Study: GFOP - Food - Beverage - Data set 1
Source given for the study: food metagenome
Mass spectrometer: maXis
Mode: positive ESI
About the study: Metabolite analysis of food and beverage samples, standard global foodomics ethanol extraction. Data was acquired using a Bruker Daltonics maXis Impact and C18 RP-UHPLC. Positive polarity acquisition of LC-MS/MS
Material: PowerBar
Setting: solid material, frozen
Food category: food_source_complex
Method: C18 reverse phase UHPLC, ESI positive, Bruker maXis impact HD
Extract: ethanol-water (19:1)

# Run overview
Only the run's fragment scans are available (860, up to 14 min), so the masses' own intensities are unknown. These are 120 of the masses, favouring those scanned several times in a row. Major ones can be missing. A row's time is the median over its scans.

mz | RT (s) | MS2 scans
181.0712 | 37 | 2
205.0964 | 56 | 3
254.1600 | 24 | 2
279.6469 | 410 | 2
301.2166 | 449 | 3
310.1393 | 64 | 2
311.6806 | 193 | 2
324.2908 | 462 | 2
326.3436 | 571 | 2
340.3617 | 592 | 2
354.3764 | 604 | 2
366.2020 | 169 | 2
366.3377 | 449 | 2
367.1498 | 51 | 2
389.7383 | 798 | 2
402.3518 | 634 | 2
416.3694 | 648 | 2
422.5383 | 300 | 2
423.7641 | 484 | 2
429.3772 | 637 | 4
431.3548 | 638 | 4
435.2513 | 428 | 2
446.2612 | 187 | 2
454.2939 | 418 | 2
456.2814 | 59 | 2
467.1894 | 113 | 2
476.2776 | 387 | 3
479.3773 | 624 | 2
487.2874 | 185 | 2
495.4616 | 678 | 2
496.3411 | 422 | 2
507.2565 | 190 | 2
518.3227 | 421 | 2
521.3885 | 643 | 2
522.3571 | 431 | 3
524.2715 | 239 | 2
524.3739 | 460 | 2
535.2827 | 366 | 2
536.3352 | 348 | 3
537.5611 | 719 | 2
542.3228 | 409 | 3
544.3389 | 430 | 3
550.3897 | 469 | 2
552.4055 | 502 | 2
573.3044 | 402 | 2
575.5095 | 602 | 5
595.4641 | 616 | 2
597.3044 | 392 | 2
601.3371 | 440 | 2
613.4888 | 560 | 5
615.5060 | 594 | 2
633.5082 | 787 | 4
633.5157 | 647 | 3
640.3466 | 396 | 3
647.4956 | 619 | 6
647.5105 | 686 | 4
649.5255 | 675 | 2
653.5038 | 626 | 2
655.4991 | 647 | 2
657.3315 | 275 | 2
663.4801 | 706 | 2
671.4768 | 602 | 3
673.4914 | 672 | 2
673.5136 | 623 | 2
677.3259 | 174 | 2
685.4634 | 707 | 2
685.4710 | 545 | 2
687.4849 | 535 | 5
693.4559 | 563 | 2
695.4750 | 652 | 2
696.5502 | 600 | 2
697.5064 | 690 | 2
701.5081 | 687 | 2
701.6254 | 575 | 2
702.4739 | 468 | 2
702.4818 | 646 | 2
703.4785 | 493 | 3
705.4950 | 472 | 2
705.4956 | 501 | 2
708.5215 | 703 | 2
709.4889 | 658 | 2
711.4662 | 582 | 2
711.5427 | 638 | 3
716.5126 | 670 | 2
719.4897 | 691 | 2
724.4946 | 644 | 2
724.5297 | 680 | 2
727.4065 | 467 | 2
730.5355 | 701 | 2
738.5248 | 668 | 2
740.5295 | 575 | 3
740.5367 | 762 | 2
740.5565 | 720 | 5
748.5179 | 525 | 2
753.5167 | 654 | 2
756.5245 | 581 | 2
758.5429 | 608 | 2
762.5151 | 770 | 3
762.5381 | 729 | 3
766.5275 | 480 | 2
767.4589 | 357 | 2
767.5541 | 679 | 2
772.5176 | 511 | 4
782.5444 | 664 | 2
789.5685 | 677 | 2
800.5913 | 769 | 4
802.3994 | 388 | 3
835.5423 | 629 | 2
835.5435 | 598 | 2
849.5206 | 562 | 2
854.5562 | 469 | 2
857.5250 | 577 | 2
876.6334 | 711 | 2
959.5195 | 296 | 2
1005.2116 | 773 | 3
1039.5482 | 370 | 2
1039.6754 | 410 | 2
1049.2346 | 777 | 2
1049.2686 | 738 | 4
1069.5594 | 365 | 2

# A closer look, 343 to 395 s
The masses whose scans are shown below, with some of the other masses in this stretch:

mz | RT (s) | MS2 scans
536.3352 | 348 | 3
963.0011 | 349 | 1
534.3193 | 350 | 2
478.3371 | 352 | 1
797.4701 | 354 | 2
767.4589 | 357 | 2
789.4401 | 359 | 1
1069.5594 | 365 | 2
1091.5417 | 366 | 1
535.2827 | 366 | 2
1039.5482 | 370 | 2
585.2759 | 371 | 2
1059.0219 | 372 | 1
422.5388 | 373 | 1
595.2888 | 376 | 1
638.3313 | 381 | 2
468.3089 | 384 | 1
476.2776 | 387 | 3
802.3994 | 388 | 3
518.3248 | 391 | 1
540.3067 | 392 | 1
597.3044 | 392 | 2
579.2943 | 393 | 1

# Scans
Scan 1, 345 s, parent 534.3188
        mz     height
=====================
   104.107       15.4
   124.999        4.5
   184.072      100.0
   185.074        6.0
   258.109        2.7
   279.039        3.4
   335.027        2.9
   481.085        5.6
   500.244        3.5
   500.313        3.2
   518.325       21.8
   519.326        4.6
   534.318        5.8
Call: Likely the lipid PC 18:2 (C26H48NO8P, [M+H]+). Estimated probability 0.82.
Assigned peaks:
104.107 C5H14NO+
124.999 C2H6O4P+
184.072 C5H15NO4P+
534.318 precursor

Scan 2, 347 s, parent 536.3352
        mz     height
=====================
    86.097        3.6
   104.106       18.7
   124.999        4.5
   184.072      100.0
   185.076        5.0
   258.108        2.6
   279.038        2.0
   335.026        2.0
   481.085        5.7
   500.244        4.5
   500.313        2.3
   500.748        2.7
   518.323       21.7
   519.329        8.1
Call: A weak lead: LPC 18:2;O, C26H50NO8P, [M+H]+. Estimated probability 0.91.
Assigned peaks:
104.106 C5H14NO+
124.999 C2H6O4P+
184.072 C5H15NO4P+
518.323 C26H49NO7P+ loss of H2O

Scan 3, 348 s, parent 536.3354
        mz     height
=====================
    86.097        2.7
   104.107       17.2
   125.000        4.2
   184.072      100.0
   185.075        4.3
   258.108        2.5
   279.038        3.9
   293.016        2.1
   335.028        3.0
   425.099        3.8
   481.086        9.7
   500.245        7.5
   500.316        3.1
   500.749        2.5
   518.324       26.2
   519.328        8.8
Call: Likely formula C26H50NO8P ([M+H]+, ion C26H51NO8P+). Estimated probability 0.78.
Assigned peaks:
104.107 C5H14NO+
125.000 C2H6O4P+
184.072 C5H15NO4P+
518.324 C26H49NO7P+ loss of H2O

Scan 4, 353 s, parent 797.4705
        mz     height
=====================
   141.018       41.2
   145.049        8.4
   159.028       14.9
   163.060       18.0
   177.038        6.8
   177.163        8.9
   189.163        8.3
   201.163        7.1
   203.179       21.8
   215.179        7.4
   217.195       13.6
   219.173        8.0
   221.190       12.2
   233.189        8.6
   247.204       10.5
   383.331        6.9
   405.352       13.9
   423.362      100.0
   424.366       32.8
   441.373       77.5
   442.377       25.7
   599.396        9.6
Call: [M+H]+ of C42H68O14; a weak lead is Soyasaponin III, CC1(C)CC(O)C2(C)CCC3(C)C(=CCC4C5(C)CCC(OC6OC(C(=O)O)C(O)C(O)C6OC6OC(CO)C(O)C(O)C6O)C(C)(CO)C5CCC43C)C2C1 or something close to it. Estimated probability 0.69. Class: Prenol lipids.
Assigned peaks:
141.018 C6H5O4+
145.049 C6H9O4+
159.028 C6H7O5+
163.060 C6H11O5+
177.038 C6H9O6+
177.163 C13H21+
189.163 C14H21+
201.163 C15H21+
203.179 C15H23+
215.179 C16H23+
217.195 C16H25+
219.173 C15H23O+
221.190 C15H25O+
233.189 C16H25O+
247.204 C17H27O+
383.331 C27H43O+
423.362 C30H47O+
441.373 C30H49O2+

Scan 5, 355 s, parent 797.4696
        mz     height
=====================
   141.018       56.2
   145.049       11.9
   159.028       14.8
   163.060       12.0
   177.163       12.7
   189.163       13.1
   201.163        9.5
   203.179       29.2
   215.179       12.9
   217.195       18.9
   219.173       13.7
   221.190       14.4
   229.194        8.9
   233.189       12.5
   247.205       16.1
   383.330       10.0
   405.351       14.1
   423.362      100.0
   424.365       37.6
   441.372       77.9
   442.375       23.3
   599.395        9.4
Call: [M+H]+ of C42H68O14; a weak lead is Soyasaponin III, CC1(C)CC(O)C2(C)CCC3(C)C(=CCC4C5(C)CCC(OC6OC(C(=O)O)C(O)C(O)C6OC6OC(CO)C(O)C(O)C6O)C(C)(CO)C5CCC43C)C2C1 or something close to it. Estimated probability 0.69. Class: Prenol lipids.
Assigned peaks:
141.018 C6H5O4+
145.049 C6H9O4+
159.028 C6H7O5+
163.060 C6H11O5+
177.163 C13H21+
189.163 C14H21+
201.163 C15H21+
203.179 C15H23+
215.179 C16H23+
217.195 C16H25+
219.173 C15H23O+
221.190 C15H25O+
229.194 C17H25+
233.189 C16H25O+
247.205 C17H27O+
383.330 C27H43O+
405.351 C30H45+
423.362 C30H47O+
441.372 C30H49O2+

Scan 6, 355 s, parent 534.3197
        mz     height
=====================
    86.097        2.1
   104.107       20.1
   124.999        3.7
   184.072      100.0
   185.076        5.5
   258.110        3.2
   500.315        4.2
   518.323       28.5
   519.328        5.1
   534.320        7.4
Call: A weak lead: PC 18:2, C26H48NO8P, [M+H]+. This scan alone may not settle the call. Estimated probability 0.55.
Assigned peaks:
104.107 C5H14NO+
184.072 C5H15NO4P+
534.320 precursor

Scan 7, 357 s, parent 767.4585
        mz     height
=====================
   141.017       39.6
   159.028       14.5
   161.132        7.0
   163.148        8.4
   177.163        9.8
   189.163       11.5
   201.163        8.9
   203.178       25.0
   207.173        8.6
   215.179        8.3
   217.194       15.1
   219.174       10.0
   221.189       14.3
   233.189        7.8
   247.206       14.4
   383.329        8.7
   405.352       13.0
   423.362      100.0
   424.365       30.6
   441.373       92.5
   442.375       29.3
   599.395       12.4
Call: [M+H]+ of C41H66O13; probably Soyasaponin IV, CC1(C)CC(O)C2(C)CCC3(C)C(=CCC4C5(C)CCC(OC6OC(C(=O)O)C(O)C(O)C6OC6OCC(O)C(O)C6O)C(C)(CO)C5CCC43C)C2C1 or a near isomer. Estimated probability 0.85.
Assigned peaks:
141.017 C6H5O4+
159.028 C6H7O5+
161.132 C12H17+
163.148 C12H19+
177.163 C13H21+
189.163 C14H21+
201.163 C15H21+
203.178 C15H23+
207.173 C14H23O+
215.179 C16H23+
217.194 C16H25+
219.174 C15H23O+
221.189 C15H25O+
233.189 C16H25O+
247.206 C17H27O+
383.329 C27H43O+
423.362 C30H47O+
441.373 C30H49O2+
Ranked candidates for C41H66O13 [M+H]+:
Soyasaponin IV, CC1(C)CC(O)C2(C)CCC3(C)C(=CCC4C5(C)CCC(OC6OC(C(=O)O)C(O)C(O)C6OC6OCC(O)C(O)C6O)C(C)(CO)C5CCC43C)C2C1: 0.31
CC1(C)CC(O)C2(C)CCC3(C)C(=CCC4C5(C)CCC(OC6OC(C(=O)O)C(O)C(O)C6OC6OC(CO)C(O)C6O)C(C)(CO)C5CCC43C)C2C1: 0.05
other: 0.64

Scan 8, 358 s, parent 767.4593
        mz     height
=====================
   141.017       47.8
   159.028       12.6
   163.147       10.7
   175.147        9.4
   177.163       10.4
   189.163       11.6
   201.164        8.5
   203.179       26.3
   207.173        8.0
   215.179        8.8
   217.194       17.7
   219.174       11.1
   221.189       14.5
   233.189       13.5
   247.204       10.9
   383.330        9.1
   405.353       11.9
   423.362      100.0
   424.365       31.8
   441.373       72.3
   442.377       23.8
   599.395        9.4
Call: [M+H]+ of C41H66O13; probably Soyasaponin IV, CC1(C)CC(O)C2(C)CCC3(C)C(=CCC4C5(C)CCC(OC6OC(C(=O)O)C(O)C(O)C6OC6OCC(O)C(O)C6O)C(C)(CO)C5CCC43C)C2C1 or a near isomer. Estimated probability 0.85.
Assigned peaks:
141.017 C6H5O4+
159.028 C6H7O5+
163.147 C12H19+
175.147 C13H19+
177.163 C13H21+
189.163 C14H21+
201.164 C15H21+
203.179 C15H23+
207.173 C14H23O+
215.179 C16H23+
217.194 C16H25+
219.174 C15H23O+
221.189 C15H25O+
233.189 C16H25O+
247.204 C17H27O+
383.330 C27H43O+
423.362 C30H47O+
441.373 C30H49O2+
Ranked candidates for C41H66O13 [M+H]+:
Soyasaponin IV, CC1(C)CC(O)C2(C)CCC3(C)C(=CCC4C5(C)CCC(OC6OC(C(=O)O)C(O)C(O)C6OC6OCC(O)C(O)C6O)C(C)(CO)C5CCC43C)C2C1: 0.31
CC1(C)CC(O)C2(C)CCC3(C)C(=CCC4C5(C)CCC(OC6OC(C(=O)O)C(O)C(O)C6OC6OC(CO)C(O)C6O)C(C)(CO)C5CCC43C)C2C1: 0.05
other: 0.64

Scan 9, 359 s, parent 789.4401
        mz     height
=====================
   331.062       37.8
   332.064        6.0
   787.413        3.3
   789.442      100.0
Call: Elutes with scan 7, and together they fit one molecule, C41H66O13, as [M+H]+ there and [M+Na]+ here. The ion is then C41H66NaO13+.

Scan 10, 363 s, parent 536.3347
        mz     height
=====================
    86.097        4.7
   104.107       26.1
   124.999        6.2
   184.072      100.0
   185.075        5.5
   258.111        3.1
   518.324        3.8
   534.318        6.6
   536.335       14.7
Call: A weak lead: LPC 18:2;O, C26H50NO8P, [M+H]+. Estimated probability 0.93.
Assigned peaks:
86.097 C5H12N+
104.107 C5H14NO+
124.999 C2H6O4P+
184.072 C5H15NO4P+
536.335 precursor

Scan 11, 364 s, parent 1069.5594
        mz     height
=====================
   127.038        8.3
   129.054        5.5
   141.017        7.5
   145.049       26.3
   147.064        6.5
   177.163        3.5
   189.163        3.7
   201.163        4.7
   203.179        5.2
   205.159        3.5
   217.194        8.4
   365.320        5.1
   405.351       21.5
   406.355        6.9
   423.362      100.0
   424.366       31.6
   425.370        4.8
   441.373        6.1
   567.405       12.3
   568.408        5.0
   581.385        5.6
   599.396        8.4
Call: [M+H]+ of C54H84O21; probably Soyasaponin bg, CC1=C(O)C(=O)CC(OC2CC(C)(C)CC3C4=CCC5C6(C)CCC(OC7OC(C(=O)O)C(O)C(O)C7OC7OC(CO)C(O)C(O)C7OC7OC(C)C(O)C(O)C7O)C(C)(CO)C6CCC5(C)C4(C)CCC23C)O1 or a near isomer. Estimated probability 0.72.
Assigned peaks:
127.038 C6H7O3+
129.054 C6H9O3+
141.017 C6H5O4+
145.049 C6H9O4+
147.064 C6H11O4+
201.163 C15H21+
203.179 C15H23+
217.194 C16H25+
365.320 C27H41+
405.351 C30H45+
423.362 C30H47O+
441.373 C30H49O2+

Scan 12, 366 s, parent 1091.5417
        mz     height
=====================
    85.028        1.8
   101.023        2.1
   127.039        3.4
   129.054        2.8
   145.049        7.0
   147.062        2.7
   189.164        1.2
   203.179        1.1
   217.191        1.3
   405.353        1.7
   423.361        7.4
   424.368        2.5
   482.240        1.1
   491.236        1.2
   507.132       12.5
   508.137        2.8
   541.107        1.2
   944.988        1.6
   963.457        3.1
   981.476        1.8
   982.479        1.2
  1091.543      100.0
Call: Elutes with scan 11, and the two masses fit one molecule, C54H84O21, as [M+H]+ there and [M+Na]+ here. [M+Na]+ of C54H84O21; probably Soyasaponin bg, CC1=C(O)C(=O)CC(OC2CC(C)(C)CC3C4=CCC5C6(C)CCC(OC7OC(C(=O)O)C(O)C(O)C7OC7OC(CO)C(O)C(O)C7OC7OC(C)C(O)C(O)C7O)C(C)(CO)C6CCC5(C)C4(C)CCC23C)O1 or a near isomer. Estimated probability 0.81.
Assigned peaks:
101.023 C4H5O3+
127.039 C6H7O3+
145.049 C6H9O4+
189.164 C14H21+
203.179 C15H23+
1091.543 precursor

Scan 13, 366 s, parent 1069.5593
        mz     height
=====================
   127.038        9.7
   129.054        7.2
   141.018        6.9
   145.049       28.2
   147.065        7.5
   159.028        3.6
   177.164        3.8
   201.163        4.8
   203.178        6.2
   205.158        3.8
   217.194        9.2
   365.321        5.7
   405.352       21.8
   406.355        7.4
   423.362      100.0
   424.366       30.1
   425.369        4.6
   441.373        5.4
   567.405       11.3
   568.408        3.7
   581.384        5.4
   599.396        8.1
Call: [M+H]+ of C54H84O21; probably Soyasaponin bg, CC1=C(O)C(=O)CC(OC2CC(C)(C)CC3C4=CCC5C6(C)CCC(OC7OC(C(=O)O)C(O)C(O)C7OC7OC(CO)C(O)C(O)C7OC7OC(C)C(O)C(O)C7O)C(C)(CO)C6CCC5(C)C4(C)CCC23C)O1 or a near isomer. Estimated probability 0.72.
Assigned peaks:
127.038 C6H7O3+
129.054 C6H9O3+
141.018 C6H5O4+
145.049 C6H9O4+
147.065 C6H11O4+
201.163 C15H21+
203.178 C15H23+
217.194 C16H25+
365.321 C27H41+
423.362 C30H47O+
441.373 C30H49O2+

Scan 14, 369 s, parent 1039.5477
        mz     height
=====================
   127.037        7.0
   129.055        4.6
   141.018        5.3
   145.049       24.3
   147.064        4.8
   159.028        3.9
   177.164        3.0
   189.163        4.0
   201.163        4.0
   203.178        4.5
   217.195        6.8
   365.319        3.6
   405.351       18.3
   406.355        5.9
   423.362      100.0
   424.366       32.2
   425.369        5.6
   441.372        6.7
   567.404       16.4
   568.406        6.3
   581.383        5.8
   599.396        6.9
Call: [M+H]+ of C53H82O20; probably 3-Rha(1-2)Ara(1-2)GluA-22-DDMP Soyasaponenol B (NMR), CC1=C(O)C(=O)CC(OC2CC(C)(C)CC3C4=CCC5C6(C)CCC(OC7OC(C(=O)O)C(O)C(O)C7OC7OCC(O)C(O)C7OC7OC(C)C(O)C(O)C7O)C(C)(CO)C6CCC5(C)C4(C)CCC23C)O1 or a near isomer. Estimated probability 0.80.
Assigned peaks:
127.037 C6H7O3+
129.055 C6H9O3+
141.018 C6H5O4+
145.049 C6H9O4+
147.064 C6H11O4+
189.163 C14H21+
203.178 C15H23+
217.195 C16H25+
405.351 C30H45+
423.362 C30H47O+
441.372 C30H49O2+

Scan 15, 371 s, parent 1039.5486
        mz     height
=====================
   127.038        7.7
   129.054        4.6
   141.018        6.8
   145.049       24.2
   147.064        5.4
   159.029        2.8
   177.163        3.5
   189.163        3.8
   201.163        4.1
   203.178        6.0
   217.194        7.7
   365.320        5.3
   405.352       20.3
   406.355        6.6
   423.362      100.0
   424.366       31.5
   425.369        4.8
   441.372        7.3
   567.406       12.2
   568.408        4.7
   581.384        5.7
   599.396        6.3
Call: [M+H]+ of C53H82O20; probably 3-Rha(1-2)Ara(1-2)GluA-22-DDMP Soyasaponenol B (NMR), CC1=C(O)C(=O)CC(OC2CC(C)(C)CC3C4=CCC5C6(C)CCC(OC7OC(C(=O)O)C(O)C(O)C7OC7OCC(O)C(O)C7OC7OC(C)C(O)C(O)C7O)C(C)(CO)C6CCC5(C)C4(C)CCC23C)O1 or a near isomer. Estimated probability 0.80.
Assigned peaks:
127.038 C6H7O3+
129.054 C6H9O3+
141.018 C6H5O4+
145.049 C6H9O4+
147.064 C6H11O4+
201.163 C15H21+
203.178 C15H23+
217.194 C16H25+
365.320 C27H41+
423.362 C30H47O+
441.372 C30H49O2+

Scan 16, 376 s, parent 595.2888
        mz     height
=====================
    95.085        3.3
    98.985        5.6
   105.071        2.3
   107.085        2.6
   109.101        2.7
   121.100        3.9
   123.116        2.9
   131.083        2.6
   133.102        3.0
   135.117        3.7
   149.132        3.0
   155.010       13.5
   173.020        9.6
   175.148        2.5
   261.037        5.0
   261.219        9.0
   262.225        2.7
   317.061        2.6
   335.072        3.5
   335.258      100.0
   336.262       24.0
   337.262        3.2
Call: Likely the lipid LPI 18:3 (C27H47O12P, [M+H]+). Estimated probability 0.78.
Assigned peaks:
98.985 H4O4P+
155.010 C3H8O5P+
173.020 C3H10O6P+
261.219 C18H29O+
335.258 C21H35O3+

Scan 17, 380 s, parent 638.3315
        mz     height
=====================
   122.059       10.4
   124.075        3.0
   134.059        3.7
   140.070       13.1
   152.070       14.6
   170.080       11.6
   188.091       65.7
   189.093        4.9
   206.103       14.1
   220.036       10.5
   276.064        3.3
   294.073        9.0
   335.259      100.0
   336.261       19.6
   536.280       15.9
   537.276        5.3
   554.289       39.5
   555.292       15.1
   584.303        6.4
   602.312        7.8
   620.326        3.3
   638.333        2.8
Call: [M+H]+ of C29H52NO12P; a weak lead is Hexosyl LPE 18:3, CCC=CCC=CCC=CCCCCCCCC(=O)OC(CO)COP(=O)(O)OCCNC1OC(CO)C(O)C(O)C1O or something close to it. Estimated probability 0.57.
Assigned peaks:
122.059 C7H8NO+
140.070 C7H10NO2+
152.070 C8H10NO2+
170.080 C8H12NO3+
188.091 C8H14NO4+
206.103 C8H16NO5+
335.259 C21H35O3+
638.333 precursor
Ranked candidates for C29H52NO12P [M+H]+:
Hexosyl LPE 18:3, CCC=CCC=CCC=CCCCCCCCC(=O)OC(CO)COP(=O)(O)OCCNC1OC(CO)C(O)C(O)C1O: 0.19
CCC=CCC=CCC=CCCCCCCCC(=O)OCC(O)COP(=O)(O)OCCNCC1(O)OCC(O)C(O)C1O (in silico): 0.07
CCC=CCC=CCC=CCCCCCCCC(=O)OC(CO)COP(=O)(O)OCCNCC1(O)OCC(O)C(O)C1O (in silico): 0.04
other: 0.70

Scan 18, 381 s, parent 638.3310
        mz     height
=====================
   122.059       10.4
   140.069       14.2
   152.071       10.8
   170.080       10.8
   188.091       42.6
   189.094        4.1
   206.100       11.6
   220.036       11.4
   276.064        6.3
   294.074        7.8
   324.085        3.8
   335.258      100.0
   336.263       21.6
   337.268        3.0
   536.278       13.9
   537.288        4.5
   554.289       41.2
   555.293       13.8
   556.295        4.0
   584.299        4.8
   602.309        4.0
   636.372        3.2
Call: [M+H]+ of C29H52NO12P; a weak lead is Hexosyl LPE 18:3, CCC=CCC=CCC=CCCCCCCCC(=O)OC(CO)COP(=O)(O)OCCNC1OC(CO)C(O)C(O)C1O or something close to it. Estimated probability 0.57. Class: Glycerophospholipids.
Assigned peaks:
122.059 C7H8NO+
140.069 C7H10NO2+
152.071 C8H10NO2+
170.080 C8H12NO3+
188.091 C8H14NO4+
206.100 C8H16NO5+
220.036 C7H11NO5P+
335.258 C21H35O3+
584.299 C29H47NO9P+ loss of 3 H2O
602.309 C29H49NO10P+ loss of 2 H2O
Ranked candidates for C29H52NO12P [M+H]+:
Hexosyl LPE 18:3, CCC=CCC=CCC=CCCCCCCCC(=O)OC(CO)COP(=O)(O)OCCNC1OC(CO)C(O)C(O)C1O: 0.19
CCC=CCC=CCC=CCCCCCCCC(=O)OCC(O)COP(=O)(O)OCCNCC1(O)OCC(O)C(O)C1O (in silico): 0.07
CCC=CCC=CCC=CCCCCCCCC(=O)OC(CO)COP(=O)(O)OCCNCC1(O)OCC(O)C(O)C1O (in silico): 0.04
other: 0.70

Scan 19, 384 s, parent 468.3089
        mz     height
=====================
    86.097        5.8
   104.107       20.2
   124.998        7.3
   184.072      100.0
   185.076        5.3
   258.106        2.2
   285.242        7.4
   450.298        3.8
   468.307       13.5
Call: The ion is C22H47NO7P+. Estimated probability 1.00. Class: Glycerophospholipids.
Assigned peaks:
86.097 C5H12N+
104.107 C5H14NO+
124.998 C2H6O4P+
184.072 C5H15NO4P+
285.242 C17H33O3+
468.307 precursor

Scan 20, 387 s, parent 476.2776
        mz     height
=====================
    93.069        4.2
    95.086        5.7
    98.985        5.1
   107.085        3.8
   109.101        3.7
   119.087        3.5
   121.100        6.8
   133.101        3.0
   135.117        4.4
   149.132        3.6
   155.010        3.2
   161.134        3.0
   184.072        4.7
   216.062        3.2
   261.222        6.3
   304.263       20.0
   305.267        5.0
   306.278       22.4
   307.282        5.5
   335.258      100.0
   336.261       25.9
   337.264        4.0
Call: Likely the lipid LPE 18:3 (C23H42NO7P, [M+H]+). This scan alone may not settle the call. Estimated probability 0.71.
Assigned peaks:
93.069 C7H9+
95.086 C7H11+
98.985 H4O4P+
121.100 C9H13+
135.117 C10H15+
184.072 C5H15NO4P+
261.222 C18H29O+
304.263 C20H34NO+
306.278 C20H36NO+
335.258 C21H35O3+

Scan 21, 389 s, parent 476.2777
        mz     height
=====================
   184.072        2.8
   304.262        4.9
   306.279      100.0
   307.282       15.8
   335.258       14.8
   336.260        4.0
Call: Likely the lipid LPE 18:3 (C23H42NO7P, [M+H]+). This scan alone may not settle the call. Estimated probability 0.73.
Assigned peaks:
304.262 C20H34NO+
306.279 C20H36NO+
335.258 C21H35O3+

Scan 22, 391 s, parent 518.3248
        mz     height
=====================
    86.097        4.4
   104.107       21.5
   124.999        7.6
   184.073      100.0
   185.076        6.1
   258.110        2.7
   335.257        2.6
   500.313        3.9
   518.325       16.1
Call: Likely formula C26H48NO7P ([M+H]+, ion C26H49NO7P+). Estimated probability 0.89. Class: Glycerophospholipids.
Assigned peaks:
86.097 C5H12N+
104.107 C5H14NO+
124.999 C2H6O4P+
184.073 C5H15NO4P+
518.325 precursor

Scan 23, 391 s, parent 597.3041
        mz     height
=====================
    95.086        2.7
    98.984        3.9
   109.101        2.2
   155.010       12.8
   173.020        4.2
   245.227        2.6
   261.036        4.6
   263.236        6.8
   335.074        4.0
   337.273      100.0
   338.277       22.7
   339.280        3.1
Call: A weak lead: LPI 18:2, C27H49O12P, [M+H]+. Estimated probability 0.67.
Assigned peaks:
155.010 C3H8O5P+
173.020 C3H10O6P+
263.236 C18H31O+
337.273 C21H37O3+

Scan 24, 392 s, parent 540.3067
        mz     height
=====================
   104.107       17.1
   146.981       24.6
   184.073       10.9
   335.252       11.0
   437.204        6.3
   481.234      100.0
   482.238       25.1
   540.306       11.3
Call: Elutes with scan 22, and the two masses fit one molecule, C26H48NO7P, as [M+H]+ there and [M+Na]+ here. The ion is then C26H48NNaO7P+.
Assigned peaks:
104.107 C5H14NO+
146.981 C2H5NaO4P+
437.204 C21H35NaO6P+
481.234 C23H39NaO7P+ loss of C3H9N
540.306 precursor

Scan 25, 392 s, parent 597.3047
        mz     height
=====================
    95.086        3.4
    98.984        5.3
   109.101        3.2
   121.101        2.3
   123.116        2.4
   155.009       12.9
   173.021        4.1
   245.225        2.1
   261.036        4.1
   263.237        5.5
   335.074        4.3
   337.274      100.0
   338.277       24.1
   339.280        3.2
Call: A weak lead: LPI 18:2, C27H49O12P, [M+H]+. This scan alone may not settle the call. Estimated probability 0.57.
Assigned peaks:
98.984 H4O4P+
155.009 C3H8O5P+
173.021 C3H10O6P+
263.237 C18H31O+
335.074 C9H20O11P+
337.274 C21H37O3+

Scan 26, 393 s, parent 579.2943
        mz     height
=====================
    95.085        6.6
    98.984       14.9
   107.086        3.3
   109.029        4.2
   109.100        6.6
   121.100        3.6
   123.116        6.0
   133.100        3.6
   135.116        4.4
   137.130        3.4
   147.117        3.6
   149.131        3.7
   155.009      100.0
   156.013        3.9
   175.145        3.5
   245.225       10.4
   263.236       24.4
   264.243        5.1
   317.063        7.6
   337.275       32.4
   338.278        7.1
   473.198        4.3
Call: Appears at about the same time as scan 23, and the two masses fit one molecule, C27H49O12P, as [M+H]+ there and [M+H-H2O]+ here. A weak lead: LPI 18:2, C27H49O12P, [M+H-H2O]+. Estimated probability 0.66.
Assigned peaks:
95.085 C7H11+
98.984 H4O4P+
109.029 C6H5O2+
109.100 C8H13+
123.116 C9H15+
135.116 C10H15+
155.009 C3H8O5P+
245.225 C18H29+
263.236 C18H31O+
337.275 C21H37O3+

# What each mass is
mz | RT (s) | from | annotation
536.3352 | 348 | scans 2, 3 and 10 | tentatively LPC 18:2;O, C26H50NO8P [M+H]+
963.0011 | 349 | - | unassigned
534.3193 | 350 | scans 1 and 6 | likely PC 18:2, C26H48NO8P [M+H]+
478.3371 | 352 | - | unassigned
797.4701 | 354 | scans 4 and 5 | tentatively Soyasaponin III or an isomer, C42H68O14 [M+H]+
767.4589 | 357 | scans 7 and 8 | likely Soyasaponin IV or an isomer, C41H66O13 [M+H]+
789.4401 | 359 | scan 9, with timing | probably [M+Na]+ of the molecule that gives 767.4589 (likely Soyasaponin IV or an isomer)
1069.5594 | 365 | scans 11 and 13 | likely Soyasaponin bg or an isomer, C54H84O21 [M+H]+
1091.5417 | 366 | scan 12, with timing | probably [M+Na]+ of the molecule that gives 1069.5594 (likely Soyasaponin bg or an isomer)
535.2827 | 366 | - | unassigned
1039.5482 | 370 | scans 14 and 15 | likely 3-Rha(1-2)Ara(1-2)GluA-22-DDMP Soyasaponenol B (NMR) or an isomer, C53H82O20 [M+H]+
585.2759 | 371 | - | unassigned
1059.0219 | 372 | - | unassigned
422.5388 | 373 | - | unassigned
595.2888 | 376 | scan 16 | likely LPI 18:3, C27H47O12P [M+H]+
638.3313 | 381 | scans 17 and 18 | tentatively Hexosyl LPE 18:3 or an isomer, C29H52NO12P [M+H]+
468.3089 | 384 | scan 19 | C22H47NO7P+
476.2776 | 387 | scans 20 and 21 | likely LPE 18:3, C23H42NO7P [M+H]+
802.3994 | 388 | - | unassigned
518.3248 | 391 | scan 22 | probably C26H48NO7P [M+H]+
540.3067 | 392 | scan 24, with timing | probably [M+Na]+ of the molecule that gives 518.3248 (C26H48NO7P)
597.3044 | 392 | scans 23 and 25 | tentatively LPI 18:2, C27H49O12P [M+H]+
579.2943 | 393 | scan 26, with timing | probably [M+H-H2O]+ of the molecule that gives 597.3044 (tentatively LPI 18:2)

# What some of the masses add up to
- At 357 s, 2 masses probably come from one molecule, likely Soyasaponin IV or an isomer (C41H66O13): 767.4589 [M+H]+ and 789.4401 [M+Na]+.
- At 365 s, 2 masses probably come from one molecule, likely Soyasaponin bg or an isomer (C54H84O21): 1069.5594 [M+H]+ and 1091.5417 [M+Na]+.
- At 391 s, 2 masses probably come from one molecule, C26H48NO7P: 518.3248 [M+H]+ and 540.3067 [M+Na]+.
- At 392 s, 2 masses probably come from one molecule, tentatively LPI 18:2 (C27H49O12P): 597.3044 [M+H]+ and 579.2943 [M+H-H2O]+.